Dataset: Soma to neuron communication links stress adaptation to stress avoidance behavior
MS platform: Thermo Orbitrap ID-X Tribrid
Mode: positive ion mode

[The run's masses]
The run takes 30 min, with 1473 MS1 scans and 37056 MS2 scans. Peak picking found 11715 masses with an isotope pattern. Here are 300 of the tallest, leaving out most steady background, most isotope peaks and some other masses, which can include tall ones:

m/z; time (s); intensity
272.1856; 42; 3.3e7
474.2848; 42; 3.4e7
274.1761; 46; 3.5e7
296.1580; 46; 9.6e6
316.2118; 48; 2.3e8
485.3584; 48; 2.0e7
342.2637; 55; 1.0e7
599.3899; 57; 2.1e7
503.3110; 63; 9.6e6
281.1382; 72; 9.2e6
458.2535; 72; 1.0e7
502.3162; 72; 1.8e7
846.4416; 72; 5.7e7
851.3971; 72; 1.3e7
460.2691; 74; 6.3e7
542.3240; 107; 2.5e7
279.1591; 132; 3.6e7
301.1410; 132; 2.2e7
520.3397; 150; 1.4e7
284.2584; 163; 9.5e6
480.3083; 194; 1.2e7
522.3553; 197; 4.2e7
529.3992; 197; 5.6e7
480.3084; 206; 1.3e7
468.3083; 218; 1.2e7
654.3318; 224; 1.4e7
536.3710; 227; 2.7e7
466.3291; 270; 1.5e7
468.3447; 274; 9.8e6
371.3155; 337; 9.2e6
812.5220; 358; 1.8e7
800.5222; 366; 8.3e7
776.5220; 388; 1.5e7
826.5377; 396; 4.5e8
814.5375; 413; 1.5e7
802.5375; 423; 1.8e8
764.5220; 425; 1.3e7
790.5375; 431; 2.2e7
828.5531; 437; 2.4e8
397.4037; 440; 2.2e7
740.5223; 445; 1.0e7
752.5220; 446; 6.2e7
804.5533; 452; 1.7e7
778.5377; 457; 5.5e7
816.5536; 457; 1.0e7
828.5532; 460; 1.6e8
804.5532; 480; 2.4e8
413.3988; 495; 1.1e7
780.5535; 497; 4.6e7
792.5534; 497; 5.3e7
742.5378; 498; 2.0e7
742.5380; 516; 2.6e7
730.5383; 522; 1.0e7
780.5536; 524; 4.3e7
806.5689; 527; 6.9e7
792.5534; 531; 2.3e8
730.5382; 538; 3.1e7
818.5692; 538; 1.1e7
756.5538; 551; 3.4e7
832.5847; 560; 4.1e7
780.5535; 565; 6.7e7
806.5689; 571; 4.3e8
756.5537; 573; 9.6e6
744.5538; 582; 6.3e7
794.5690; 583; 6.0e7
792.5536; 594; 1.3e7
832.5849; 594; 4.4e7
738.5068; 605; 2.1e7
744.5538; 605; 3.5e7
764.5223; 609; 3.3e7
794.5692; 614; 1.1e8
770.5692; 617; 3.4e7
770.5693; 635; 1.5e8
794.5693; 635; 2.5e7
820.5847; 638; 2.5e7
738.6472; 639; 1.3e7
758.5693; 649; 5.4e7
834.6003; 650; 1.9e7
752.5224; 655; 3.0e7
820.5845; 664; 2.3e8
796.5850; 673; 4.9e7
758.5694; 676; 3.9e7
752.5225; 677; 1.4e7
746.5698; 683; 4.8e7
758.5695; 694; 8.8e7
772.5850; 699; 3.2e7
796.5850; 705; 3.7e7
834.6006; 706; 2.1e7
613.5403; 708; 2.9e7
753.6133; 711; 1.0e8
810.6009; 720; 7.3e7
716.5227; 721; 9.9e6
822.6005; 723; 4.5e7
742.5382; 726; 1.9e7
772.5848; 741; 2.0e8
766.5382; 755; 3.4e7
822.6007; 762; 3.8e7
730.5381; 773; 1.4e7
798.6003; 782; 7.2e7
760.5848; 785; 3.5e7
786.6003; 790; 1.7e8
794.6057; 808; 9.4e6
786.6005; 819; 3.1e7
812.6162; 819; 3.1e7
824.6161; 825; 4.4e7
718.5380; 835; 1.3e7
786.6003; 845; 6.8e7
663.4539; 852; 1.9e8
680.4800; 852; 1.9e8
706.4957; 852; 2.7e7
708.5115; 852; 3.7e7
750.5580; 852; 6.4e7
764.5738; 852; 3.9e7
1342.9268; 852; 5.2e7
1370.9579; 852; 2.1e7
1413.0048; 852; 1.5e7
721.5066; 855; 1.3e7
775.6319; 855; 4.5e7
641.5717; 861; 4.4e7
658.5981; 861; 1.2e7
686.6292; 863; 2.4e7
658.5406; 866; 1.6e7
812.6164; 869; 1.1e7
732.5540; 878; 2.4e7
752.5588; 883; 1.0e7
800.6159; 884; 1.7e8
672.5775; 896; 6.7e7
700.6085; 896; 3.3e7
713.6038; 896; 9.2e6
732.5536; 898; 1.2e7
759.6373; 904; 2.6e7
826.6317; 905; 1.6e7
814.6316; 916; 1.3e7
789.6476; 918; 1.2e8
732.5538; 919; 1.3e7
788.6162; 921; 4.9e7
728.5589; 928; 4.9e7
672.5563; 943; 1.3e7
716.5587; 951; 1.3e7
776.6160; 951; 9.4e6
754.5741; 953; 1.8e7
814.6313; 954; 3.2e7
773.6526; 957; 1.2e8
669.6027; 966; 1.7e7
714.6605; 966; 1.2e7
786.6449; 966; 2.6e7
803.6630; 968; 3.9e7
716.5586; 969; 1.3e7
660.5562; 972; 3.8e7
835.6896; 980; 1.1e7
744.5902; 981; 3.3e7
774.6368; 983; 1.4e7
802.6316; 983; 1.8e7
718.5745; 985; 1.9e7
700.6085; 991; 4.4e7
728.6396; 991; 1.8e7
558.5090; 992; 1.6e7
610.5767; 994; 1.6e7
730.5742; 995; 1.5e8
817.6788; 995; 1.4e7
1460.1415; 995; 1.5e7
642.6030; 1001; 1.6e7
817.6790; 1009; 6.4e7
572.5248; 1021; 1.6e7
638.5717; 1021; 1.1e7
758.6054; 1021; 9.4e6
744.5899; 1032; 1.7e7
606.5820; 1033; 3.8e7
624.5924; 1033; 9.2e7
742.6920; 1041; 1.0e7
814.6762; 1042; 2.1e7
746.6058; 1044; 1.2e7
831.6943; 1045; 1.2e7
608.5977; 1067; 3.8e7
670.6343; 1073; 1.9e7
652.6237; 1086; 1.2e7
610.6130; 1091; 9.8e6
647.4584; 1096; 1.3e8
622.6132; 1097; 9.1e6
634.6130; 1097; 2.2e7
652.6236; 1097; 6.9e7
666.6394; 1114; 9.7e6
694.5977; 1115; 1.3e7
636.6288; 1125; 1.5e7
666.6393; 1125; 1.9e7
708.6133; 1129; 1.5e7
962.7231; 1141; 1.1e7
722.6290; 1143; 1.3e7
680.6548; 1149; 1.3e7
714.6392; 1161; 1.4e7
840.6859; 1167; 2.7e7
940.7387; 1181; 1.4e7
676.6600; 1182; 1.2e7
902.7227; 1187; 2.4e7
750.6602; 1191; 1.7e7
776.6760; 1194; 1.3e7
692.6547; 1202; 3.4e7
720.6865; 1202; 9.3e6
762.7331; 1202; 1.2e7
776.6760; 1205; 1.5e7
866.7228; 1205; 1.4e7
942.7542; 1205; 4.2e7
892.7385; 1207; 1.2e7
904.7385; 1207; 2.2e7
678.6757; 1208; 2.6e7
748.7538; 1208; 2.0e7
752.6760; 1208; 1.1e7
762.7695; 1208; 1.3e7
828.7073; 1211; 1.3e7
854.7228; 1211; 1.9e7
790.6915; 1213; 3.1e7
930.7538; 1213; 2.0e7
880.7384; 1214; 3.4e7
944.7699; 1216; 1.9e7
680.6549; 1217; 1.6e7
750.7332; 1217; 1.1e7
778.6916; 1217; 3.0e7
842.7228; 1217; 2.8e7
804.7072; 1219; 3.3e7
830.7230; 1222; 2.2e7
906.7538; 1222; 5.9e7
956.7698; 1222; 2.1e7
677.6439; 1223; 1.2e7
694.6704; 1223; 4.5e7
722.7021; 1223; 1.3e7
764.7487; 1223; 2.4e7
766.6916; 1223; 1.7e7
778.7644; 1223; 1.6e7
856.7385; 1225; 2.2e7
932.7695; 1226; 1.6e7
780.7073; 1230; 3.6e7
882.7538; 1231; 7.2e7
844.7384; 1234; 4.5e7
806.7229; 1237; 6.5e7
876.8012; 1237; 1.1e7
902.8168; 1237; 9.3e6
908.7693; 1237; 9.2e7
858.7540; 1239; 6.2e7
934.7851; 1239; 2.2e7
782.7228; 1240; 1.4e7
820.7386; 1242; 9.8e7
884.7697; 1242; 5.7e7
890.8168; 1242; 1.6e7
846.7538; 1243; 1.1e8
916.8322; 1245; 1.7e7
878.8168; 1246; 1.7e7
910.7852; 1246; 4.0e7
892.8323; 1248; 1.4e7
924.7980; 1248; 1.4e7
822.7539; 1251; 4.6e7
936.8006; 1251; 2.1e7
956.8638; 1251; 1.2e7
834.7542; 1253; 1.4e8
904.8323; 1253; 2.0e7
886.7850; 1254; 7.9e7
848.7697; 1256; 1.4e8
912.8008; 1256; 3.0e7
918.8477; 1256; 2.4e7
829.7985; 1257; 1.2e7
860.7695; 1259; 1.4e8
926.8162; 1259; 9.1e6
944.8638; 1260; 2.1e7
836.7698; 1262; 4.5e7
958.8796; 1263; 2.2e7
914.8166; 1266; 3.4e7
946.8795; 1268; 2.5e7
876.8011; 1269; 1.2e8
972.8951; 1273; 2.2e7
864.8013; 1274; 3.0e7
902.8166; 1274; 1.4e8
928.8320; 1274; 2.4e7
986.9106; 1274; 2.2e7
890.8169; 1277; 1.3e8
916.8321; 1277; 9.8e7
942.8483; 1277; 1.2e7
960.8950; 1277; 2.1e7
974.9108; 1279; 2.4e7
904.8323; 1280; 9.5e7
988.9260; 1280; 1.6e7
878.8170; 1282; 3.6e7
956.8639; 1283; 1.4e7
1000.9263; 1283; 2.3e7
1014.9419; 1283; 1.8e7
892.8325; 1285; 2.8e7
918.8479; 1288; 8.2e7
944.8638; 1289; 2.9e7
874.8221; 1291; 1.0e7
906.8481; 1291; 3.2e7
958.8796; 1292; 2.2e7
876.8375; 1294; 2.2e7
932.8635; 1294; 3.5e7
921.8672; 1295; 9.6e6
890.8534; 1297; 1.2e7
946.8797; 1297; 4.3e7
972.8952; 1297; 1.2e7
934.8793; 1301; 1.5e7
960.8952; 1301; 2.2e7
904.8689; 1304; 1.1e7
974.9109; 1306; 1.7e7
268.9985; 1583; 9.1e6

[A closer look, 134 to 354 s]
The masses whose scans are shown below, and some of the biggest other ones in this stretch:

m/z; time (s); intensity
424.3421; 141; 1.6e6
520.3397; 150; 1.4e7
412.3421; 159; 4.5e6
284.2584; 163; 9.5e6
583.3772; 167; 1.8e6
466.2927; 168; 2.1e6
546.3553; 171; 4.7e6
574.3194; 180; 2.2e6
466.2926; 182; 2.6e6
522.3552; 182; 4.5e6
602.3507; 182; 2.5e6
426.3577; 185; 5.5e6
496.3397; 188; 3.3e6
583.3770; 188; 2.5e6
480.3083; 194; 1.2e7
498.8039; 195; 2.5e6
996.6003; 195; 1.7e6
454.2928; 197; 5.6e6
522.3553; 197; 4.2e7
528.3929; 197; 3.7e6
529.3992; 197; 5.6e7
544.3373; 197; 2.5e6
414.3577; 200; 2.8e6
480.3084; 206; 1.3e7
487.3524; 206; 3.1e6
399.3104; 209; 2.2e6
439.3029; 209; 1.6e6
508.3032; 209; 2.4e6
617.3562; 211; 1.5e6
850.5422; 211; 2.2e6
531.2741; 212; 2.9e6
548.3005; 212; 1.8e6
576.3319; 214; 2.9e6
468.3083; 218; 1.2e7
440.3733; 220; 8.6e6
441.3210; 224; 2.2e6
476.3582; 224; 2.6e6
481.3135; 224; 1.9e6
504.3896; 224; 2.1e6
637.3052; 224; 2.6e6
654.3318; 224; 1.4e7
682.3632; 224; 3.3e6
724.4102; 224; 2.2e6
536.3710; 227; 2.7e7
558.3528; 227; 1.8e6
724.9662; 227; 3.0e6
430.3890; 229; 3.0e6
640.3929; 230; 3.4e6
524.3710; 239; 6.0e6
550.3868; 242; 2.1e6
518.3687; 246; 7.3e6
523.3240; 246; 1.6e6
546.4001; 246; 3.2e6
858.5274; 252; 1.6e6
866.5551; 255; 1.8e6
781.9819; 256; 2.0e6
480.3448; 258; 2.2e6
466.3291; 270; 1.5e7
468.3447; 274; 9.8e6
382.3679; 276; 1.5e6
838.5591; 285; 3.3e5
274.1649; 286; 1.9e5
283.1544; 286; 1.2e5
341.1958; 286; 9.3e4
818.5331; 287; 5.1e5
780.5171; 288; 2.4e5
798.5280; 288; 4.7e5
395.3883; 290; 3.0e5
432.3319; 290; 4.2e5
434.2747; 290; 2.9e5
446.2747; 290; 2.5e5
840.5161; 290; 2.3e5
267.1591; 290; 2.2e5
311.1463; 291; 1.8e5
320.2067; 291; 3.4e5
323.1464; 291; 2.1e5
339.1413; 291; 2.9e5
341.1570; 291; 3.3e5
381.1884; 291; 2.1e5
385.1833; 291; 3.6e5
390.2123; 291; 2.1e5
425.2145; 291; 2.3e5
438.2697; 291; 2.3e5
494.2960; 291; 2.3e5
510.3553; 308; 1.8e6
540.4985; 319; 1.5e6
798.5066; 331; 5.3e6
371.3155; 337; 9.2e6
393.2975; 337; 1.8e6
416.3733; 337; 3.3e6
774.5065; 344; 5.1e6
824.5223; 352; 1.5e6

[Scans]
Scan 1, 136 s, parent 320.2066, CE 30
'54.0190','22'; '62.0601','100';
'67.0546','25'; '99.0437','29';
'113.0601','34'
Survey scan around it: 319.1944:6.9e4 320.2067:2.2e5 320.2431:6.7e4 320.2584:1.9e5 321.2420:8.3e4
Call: Ion formula probably C15H30NO6+. (p = 0.72) The spectrum may be mixed.
Fragment ions:
  113.0601 C6H9O2+
  99.0437 C5H7O2+
  67.0546 C5H7+
  62.0601 C2H8NO+

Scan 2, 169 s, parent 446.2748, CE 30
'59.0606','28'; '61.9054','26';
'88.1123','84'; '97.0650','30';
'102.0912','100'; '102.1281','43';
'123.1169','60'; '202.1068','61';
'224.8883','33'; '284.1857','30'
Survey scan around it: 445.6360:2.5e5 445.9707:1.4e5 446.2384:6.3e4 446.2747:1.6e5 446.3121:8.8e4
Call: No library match. Formula candidates: C22H40NO8+, score 0.82. Assuming C22H40NO8+: assigned ions: 284.1857 C15H26NO4+, 202.1068 C9H16NO4+, 123.1169 C9H15+, 97.0650 C6H9O+. The spectrum may be mixed.

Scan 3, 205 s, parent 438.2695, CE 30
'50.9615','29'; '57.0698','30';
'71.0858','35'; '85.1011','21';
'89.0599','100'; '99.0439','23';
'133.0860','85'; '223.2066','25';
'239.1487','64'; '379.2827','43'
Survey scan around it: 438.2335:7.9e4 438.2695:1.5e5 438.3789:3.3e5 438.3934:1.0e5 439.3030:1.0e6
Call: Ion formula probably C20H40NO9+. Another ion of the same compound would help confirm this. (p = 0.82) The spectrum may be mixed.
Fragment ions:
  239.1487 C10H23O6+
  133.0860 C6H13O3+
  99.0439 C5H7O2+
  89.0599 C4H9O2+
  85.1011 C6H13+
  71.0858 C5H11+
  57.0698 C4H9+

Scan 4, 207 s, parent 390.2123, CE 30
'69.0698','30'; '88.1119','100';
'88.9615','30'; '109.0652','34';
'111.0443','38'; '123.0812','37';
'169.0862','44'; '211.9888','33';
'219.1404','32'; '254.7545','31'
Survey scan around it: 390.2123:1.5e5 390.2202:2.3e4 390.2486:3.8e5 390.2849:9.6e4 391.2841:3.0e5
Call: Ion formula probably C18H32NO8+. This scan alone may not settle the call. (p = 0.80) The spectrum may be mixed.
Fragment ions:
  169.0862 C9H13O3+
  123.0812 C8H11O+
  111.0443 C6H7O2+
  109.0652 C7H9O+
  69.0698 C5H9+

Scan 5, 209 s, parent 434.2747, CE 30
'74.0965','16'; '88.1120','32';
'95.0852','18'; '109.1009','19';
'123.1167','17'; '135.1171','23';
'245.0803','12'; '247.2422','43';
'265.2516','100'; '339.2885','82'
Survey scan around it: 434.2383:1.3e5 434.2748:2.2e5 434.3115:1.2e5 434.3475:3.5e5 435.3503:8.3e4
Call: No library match. No formula scored well. By mass alone: 135.1171 C10H15+, 123.1167 C9H15+, 109.1009 C8H13+, 95.0852 C7H11+, 88.1120 C5H14N+, 74.0965 C4H12N+. The spectrum may be mixed.

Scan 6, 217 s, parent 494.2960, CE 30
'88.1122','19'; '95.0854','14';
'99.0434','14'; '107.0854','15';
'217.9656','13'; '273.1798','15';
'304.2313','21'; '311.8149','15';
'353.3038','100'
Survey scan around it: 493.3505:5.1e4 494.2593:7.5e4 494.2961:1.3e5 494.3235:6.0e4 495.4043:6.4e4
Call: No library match. No formula scored well. By mass alone: 107.0854 C8H11+, 95.0854 C7H11+, 88.1122 C5H14N+. The spectrum may be mixed.

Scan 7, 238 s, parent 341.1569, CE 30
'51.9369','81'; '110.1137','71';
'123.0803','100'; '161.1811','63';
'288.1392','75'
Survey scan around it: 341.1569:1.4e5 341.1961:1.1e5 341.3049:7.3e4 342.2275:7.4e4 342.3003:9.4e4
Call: Ion formula probably C15H26NaO7+. Another ion of the same compound would help confirm this. Some main peaks are unassigned, so the spectrum may be mixed. The spectrum may be mixed.

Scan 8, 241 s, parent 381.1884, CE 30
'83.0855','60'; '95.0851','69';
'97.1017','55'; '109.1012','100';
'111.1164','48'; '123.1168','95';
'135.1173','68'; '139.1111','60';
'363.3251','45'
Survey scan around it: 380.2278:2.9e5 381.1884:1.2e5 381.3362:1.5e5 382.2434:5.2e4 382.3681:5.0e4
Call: Ion formula probably C18H30NaO7+. Another ion of the same compound would help confirm this. (p = 0.85) The spectrum may be mixed.
Fragment ions:
  139.1111 C9H15O+
  135.1173 C10H15+
  123.1168 C9H15+
  111.1164 C8H15+
  109.1012 C8H13+
  97.1017 C7H13+
  95.0851 C7H11+
  83.0855 C6H11+

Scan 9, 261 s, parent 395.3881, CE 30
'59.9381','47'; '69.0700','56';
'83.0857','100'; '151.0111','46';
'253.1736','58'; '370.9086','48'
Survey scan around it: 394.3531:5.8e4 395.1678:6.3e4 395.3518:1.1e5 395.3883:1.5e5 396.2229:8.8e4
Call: Ion formula probably C26H51O2+. Some main peaks are unassigned, so the spectrum may be mixed. The spectrum may be mixed.

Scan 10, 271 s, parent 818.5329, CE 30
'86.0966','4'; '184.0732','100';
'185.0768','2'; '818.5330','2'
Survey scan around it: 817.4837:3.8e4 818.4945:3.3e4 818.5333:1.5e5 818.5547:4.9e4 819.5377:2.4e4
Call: Lipid PC 38:8;O (C46H76NO9P, [M+H]+); chains and positions are not fixed. (p = 0.94).
Fragment ions:
  818.5330 precursor
  184.0732 C5H15NO4P+
  86.0966 C5H12N+

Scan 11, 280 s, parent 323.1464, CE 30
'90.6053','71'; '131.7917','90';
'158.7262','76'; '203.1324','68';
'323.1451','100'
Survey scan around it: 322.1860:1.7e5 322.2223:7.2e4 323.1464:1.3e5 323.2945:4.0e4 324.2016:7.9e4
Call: Ion formula probably C15H24NaO6+. Another ion of the same compound would help confirm this. Some main peaks are unassigned, so the spectrum may be mixed.

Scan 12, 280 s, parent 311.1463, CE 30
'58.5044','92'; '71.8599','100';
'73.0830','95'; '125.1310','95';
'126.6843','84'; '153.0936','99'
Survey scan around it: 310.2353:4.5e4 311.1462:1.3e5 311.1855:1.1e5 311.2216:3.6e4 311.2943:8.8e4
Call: Ion formula probably C14H24NaO6+. Another ion of the same compound would help confirm this. Some main peaks are unassigned, so the spectrum may be mixed. The spectrum may be mixed.

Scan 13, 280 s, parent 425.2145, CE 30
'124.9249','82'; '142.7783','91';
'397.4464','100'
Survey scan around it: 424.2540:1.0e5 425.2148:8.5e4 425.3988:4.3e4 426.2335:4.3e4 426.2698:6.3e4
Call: Ion formula probably C20H34NaO8+. Another ion of the same compound would help confirm this. Some main peaks are unassigned, so the spectrum may be mixed. The spectrum may be mixed.

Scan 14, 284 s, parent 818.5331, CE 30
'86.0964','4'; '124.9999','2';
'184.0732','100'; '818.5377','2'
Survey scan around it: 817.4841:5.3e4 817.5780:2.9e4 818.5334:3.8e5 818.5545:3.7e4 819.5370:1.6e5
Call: Lipid PC 38:8;O (C46H76NO9P, [M+H]+); chains and positions are not fixed. (p = 0.94).
Fragment ions:
  818.5377 precursor
  184.0732 C5H15NO4P+

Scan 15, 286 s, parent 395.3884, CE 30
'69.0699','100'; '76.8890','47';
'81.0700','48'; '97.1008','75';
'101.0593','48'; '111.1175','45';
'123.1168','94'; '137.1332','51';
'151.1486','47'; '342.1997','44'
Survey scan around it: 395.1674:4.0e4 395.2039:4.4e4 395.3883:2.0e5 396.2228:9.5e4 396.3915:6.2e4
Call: Tentatively the lipid FA 26:1 (C26H50O2, [M+H]+). (p = 0.52) The spectrum may be mixed.
Fragment ions:
  151.1486 C11H19+
  137.1332 C10H17+
  123.1168 C9H15+
  111.1175 C8H15+
  101.0593 C5H9O2+
  97.1008 C7H13+
  81.0700 C6H9+
  69.0699 C5H9+

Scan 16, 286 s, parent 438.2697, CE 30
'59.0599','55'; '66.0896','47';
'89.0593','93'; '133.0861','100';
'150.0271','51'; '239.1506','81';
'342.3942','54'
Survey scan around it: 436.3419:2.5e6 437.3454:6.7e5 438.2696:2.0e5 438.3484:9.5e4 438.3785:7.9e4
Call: Ion formula probably C20H40NO9+. Another ion of the same compound would help confirm this. (p = 0.58) The spectrum may be mixed.
Fragment ions:
  239.1506 C13H21NO3+•
  133.0861 C6H13O3+
  89.0593 C4H9O2+

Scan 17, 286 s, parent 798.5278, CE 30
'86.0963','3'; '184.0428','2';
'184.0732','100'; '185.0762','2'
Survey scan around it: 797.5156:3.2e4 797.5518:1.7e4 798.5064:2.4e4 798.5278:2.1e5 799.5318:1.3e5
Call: Ion formula probably C43H77NO10P+. (p = 0.89). Likely class: Glycerophospholipids.
Fragment ions:
  184.0732 C5H15NO4P+

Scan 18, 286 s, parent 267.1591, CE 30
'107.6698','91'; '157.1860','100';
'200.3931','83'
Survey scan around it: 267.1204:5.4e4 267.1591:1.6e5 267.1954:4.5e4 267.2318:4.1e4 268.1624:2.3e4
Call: Ion formula probably C15H23O4+. This scan alone may not settle the call. Some main peaks are unassigned, so the spectrum may be mixed.

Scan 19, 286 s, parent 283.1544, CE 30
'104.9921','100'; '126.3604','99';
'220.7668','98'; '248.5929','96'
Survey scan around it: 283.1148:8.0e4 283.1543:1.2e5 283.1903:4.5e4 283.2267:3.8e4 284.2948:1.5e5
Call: Ion formula probably C15H23O5+. This scan alone may not settle the call. Some main peaks are unassigned, so the spectrum may be mixed. The spectrum may be mixed.

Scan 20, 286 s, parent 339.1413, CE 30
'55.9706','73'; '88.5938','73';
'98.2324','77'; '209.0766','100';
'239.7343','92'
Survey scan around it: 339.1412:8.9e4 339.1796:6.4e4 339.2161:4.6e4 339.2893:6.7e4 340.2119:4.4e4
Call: Ion formula C15H24NaO7+; adduct and structure open. Another ion of the same compound would help confirm this. Some main peaks are unassigned, so the spectrum may be mixed. The spectrum may be mixed.

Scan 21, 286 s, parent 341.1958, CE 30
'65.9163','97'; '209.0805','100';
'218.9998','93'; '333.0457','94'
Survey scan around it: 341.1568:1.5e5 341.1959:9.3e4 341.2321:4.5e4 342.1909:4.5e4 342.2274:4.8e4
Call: Ion formula probably C18H29O6+. Another ion of the same compound would help confirm this. Some main peaks are unassigned, so the spectrum may be mixed. The spectrum may be mixed.

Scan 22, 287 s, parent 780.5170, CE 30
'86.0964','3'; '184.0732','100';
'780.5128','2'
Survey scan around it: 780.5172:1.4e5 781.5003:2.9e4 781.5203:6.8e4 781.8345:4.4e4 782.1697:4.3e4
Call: Tentatively the lipid PS 37:4 (C43H76NO10P, [M+H-H2O]+). (p = 0.69).
Fragment ions:
  780.5128 precursor
  184.0732 C5H15NO4P+

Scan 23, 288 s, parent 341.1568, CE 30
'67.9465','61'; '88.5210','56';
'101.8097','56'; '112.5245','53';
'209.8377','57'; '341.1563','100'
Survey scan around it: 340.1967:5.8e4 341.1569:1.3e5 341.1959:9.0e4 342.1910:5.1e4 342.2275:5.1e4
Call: Ion formula probably C15H26NaO7+. This scan alone may not settle the call. Some main peaks are unassigned, so the spectrum may be mixed. The spectrum may be mixed.

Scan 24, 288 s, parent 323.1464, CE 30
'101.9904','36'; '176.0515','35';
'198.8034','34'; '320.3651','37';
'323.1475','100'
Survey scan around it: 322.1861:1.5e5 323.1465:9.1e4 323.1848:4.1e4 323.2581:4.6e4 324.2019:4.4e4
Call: Ion formula probably C15H24NaO6+. Another ion of the same compound would help confirm this. Some main peaks are unassigned, so the spectrum may be mixed. The spectrum may be mixed.

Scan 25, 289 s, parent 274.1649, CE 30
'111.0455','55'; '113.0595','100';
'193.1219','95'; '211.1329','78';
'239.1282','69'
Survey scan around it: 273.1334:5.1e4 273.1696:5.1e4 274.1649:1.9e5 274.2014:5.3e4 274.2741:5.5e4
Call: Ion formula probably C13H24NO5+. (p = 0.54).
Fragment ions:
  239.1282 C13H19O4+
  211.1329 C12H19O3+
  193.1219 C12H17O2+
  113.0595 C6H9O2+

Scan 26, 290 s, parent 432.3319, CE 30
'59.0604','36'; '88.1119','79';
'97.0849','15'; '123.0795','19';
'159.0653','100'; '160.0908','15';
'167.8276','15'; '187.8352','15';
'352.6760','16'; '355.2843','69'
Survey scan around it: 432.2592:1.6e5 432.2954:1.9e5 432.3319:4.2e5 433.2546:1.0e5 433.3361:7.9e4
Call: Ion formula C23H46NO6+; adduct and structure open. (p = 0.98).
Fragment ions:
  355.2843 C21H39O4+
  159.0653 C7H11O4+
  123.0795 C8H11O+

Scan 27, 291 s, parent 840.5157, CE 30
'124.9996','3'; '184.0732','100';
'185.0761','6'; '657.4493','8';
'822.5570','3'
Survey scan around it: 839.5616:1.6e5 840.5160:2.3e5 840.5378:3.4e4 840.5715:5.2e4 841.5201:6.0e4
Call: This mass peaks at the same time as that of scan 10, and together they fit one molecule, C46H76NO9P, as [M+H]+ there and [M+Na]+ here. That would make the ion C46H76NNaO9P+.

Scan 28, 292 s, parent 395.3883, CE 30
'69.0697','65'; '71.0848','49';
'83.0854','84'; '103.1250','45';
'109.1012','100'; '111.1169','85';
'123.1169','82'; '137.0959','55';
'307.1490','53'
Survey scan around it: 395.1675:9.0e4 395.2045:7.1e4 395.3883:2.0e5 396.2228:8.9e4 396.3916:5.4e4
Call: Ion formula C26H51O2+; adduct and structure open. (p = 0.99).
Fragment ions:
  137.0959 C9H13O+
  123.1169 C9H15+
  111.1169 C8H15+
  109.1012 C8H13+
  83.0854 C6H11+
  71.0848 C5H11+
  69.0697 C5H9+

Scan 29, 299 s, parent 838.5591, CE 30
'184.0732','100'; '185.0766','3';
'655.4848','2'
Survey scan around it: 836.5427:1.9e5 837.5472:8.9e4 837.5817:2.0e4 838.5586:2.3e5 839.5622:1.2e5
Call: Ion formula C46H81NO10P+; adduct and structure open. (p = 0.97). Likely class: Glycerophospholipids.
Fragment ions:
  184.0732 C5H15NO4P+

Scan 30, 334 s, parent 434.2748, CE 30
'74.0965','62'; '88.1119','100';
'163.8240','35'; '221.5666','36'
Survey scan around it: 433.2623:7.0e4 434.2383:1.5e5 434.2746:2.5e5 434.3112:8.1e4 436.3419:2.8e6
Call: Ion formula probably C21H40NO8+. This scan alone may not settle the call. (p = 0.83) The spectrum may be mixed.
Fragment ions:
  88.1119 C5H14N+
  74.0965 C4H12N+

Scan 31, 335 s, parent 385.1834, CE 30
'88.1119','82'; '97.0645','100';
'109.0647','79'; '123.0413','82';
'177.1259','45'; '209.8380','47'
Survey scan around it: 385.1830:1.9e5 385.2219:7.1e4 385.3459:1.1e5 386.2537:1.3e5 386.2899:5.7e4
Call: Ion formula probably C17H30NaO8+. Another ion of the same compound would help confirm this. (p = 0.72) The spectrum may be mixed.
Fragment ions:
  123.0413 C5H8NaO2+
  109.0647 C7H9O+
  97.0645 C6H9O+

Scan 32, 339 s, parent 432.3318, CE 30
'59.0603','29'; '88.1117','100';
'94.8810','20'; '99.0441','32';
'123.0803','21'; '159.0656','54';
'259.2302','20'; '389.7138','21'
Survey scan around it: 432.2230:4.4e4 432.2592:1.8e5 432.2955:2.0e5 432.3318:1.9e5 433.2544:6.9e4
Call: Ion formula C23H46NO6+; adduct and structure open. This scan alone may not settle the call. (p = 0.96) The spectrum may be mixed.
Fragment ions:
  159.0656 C7H11O4+
  123.0803 C8H11O+
  99.0441 C5H7O2+

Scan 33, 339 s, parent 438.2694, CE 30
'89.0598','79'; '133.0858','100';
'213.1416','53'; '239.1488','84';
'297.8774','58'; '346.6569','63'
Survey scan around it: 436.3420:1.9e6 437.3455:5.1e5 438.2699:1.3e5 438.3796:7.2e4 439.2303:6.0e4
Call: Ion formula probably C20H40NO9+. Another ion of the same compound would help confirm this. (p = 0.50) The spectrum may be mixed.
Fragment ions:
  239.1488 C10H23O6+
  133.0858 C6H13O3+
  89.0598 C4H9O2+

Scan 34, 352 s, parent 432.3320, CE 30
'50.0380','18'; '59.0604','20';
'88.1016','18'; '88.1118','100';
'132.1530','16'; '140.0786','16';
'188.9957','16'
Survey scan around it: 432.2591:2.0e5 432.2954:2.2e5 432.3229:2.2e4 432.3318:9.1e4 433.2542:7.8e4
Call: Ion formula C23H46NO6+; adduct and structure open. This scan alone may not settle the call. Some main peaks are unassigned, so the spectrum may be mixed. The spectrum may be mixed.

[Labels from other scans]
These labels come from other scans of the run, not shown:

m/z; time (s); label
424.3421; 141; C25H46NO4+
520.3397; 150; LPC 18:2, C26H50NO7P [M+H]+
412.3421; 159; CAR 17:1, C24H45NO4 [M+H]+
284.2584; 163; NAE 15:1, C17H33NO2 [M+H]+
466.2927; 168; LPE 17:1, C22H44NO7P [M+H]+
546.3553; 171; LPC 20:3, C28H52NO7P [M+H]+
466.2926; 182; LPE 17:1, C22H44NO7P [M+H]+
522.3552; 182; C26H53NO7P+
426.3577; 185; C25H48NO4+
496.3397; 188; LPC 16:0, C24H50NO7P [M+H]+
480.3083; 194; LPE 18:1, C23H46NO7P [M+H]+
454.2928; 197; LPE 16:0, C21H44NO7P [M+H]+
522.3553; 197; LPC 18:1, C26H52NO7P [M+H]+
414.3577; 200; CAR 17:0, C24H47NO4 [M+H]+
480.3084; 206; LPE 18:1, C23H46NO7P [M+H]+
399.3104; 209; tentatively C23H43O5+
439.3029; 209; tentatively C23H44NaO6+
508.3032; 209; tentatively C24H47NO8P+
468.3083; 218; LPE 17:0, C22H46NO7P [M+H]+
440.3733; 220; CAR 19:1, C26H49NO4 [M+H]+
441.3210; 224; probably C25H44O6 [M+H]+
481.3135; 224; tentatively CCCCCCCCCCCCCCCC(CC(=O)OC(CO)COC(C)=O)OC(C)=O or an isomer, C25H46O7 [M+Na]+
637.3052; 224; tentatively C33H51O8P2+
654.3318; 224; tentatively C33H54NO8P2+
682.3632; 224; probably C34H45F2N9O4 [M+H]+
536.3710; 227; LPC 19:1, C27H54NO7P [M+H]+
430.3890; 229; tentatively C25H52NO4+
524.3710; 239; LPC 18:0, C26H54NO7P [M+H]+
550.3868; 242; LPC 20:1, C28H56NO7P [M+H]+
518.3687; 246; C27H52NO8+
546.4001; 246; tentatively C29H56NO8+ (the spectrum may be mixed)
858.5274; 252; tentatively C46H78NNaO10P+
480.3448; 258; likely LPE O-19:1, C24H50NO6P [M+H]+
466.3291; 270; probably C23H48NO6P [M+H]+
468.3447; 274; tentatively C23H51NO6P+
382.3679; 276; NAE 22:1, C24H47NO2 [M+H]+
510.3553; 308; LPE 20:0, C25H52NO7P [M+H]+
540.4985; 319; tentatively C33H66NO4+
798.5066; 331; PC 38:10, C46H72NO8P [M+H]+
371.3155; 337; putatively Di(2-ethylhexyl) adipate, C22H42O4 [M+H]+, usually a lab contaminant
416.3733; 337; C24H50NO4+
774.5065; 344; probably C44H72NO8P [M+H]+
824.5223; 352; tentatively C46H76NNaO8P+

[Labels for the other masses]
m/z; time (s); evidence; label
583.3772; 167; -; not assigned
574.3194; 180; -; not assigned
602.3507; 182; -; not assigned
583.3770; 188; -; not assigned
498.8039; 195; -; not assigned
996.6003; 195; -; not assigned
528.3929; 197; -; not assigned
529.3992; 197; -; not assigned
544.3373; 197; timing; probably [M+Na]+ of the molecule that gives 522.3553 (LPC 18:1)
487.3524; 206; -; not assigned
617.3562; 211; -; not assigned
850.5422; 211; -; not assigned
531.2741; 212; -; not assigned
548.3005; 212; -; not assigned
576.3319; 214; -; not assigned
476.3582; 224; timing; probably [M+NH4]+ of the molecule that gives 481.3135 (C25H46O7)
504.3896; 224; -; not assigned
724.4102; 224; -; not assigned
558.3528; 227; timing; probably [M+Na]+ of the molecule that gives 536.3710 (LPC 19:1)
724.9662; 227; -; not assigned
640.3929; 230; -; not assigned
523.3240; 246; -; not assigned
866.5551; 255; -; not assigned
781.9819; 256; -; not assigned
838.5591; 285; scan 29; C46H81NO10P+
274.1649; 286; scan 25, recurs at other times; tentatively C13H24NO5+ (perhaps background, or a peak's tail)
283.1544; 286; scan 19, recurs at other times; tentatively C15H23O5+ (the spectrum may be mixed) (perhaps background, or a peak's tail)
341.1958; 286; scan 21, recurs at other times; tentatively C18H29O6+ (the spectrum may be mixed) (perhaps background, or a peak's tail)
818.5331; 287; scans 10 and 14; PC 38:8;O, C46H76NO9P [M+H]+
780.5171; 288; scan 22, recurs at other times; tentatively PS 37:4, C43H76NO10P [M+H-H2O]+ (perhaps background, or a peak's tail)
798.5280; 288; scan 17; tentatively C43H77NO10P+
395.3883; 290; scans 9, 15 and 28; tentatively FA 26:1, C26H50O2 [M+H]+ (the spectrum may be mixed)
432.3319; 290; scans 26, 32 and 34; C23H46NO6+
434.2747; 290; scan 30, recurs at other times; tentatively C21H40NO8+ (the spectrum may be mixed) (perhaps background, or a peak's tail)
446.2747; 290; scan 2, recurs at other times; not assigned (perhaps background, or a peak's tail)
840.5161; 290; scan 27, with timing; probably [M+Na]+ of the molecule that gives 818.5331 (PC 38:8;O)
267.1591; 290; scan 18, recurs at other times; tentatively C15H23O4+ (the spectrum may be mixed) (perhaps background, or a peak's tail)
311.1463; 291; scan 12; tentatively C14H24NaO6+ (the spectrum may be mixed)
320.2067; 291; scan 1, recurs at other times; tentatively C15H30NO6+ (the spectrum may be mixed) (perhaps background, or a peak's tail)
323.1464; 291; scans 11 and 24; tentatively C15H24NaO6+ (the spectrum may be mixed)
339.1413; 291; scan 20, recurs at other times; probably C15H24NaO7+ (the spectrum may be mixed) (perhaps background, or a peak's tail)
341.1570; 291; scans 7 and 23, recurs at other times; tentatively C15H26NaO7+ (the spectrum may be mixed) (perhaps background, or a peak's tail)
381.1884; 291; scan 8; tentatively C18H30NaO7+ (the spectrum may be mixed)
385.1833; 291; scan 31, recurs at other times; tentatively C17H30NaO8+ (the spectrum may be mixed) (perhaps background, or a peak's tail)
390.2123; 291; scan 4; tentatively C18H32NO8+ (the spectrum may be mixed)
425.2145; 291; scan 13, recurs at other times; tentatively C20H34NaO8+ (the spectrum may be mixed) (perhaps background, or a peak's tail)
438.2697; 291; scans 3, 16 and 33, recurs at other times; tentatively C20H40NO9+ (the spectrum may be mixed) (perhaps background, or a peak's tail)
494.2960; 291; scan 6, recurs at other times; not assigned (perhaps background, or a peak's tail)
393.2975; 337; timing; probably [M+Na]+ of the molecule that gives 371.3155 (putatively Di(2-ethylhexyl) adipate), usually a lab contaminant

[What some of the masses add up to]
- At 197 s, 2 masses probably come from one molecule, LPC 18:1 (C26H52NO7P): 522.3553 [M+H]+ and 544.3373 [M+Na]+.
- At 224 s, 2 masses probably come from one molecule, tentatively CCCCCCCCCCCCCCCC(CC(=O)OC(CO)COC(C)=O)OC(C)=O or an isomer (C25H46O7): 481.3135 [M+Na]+ and 476.3582 [M+NH4]+.
- At 227 s, 2 masses probably come from one molecule, LPC 19:1 (C27H54NO7P): 536.3710 [M+H]+ and 558.3528 [M+Na]+.
- At 287 s, 2 masses probably come from one molecule, PC 38:8;O (C46H76NO9P): 818.5331 [M+H]+ and 840.5161 [M+Na]+.
- At 337 s, 2 masses probably come from one molecule, putatively Di(2-ethylhexyl) adipate (C22H42O4), usually a lab contaminant: 371.3155 [M+H]+ and 393.2975 [M+Na]+.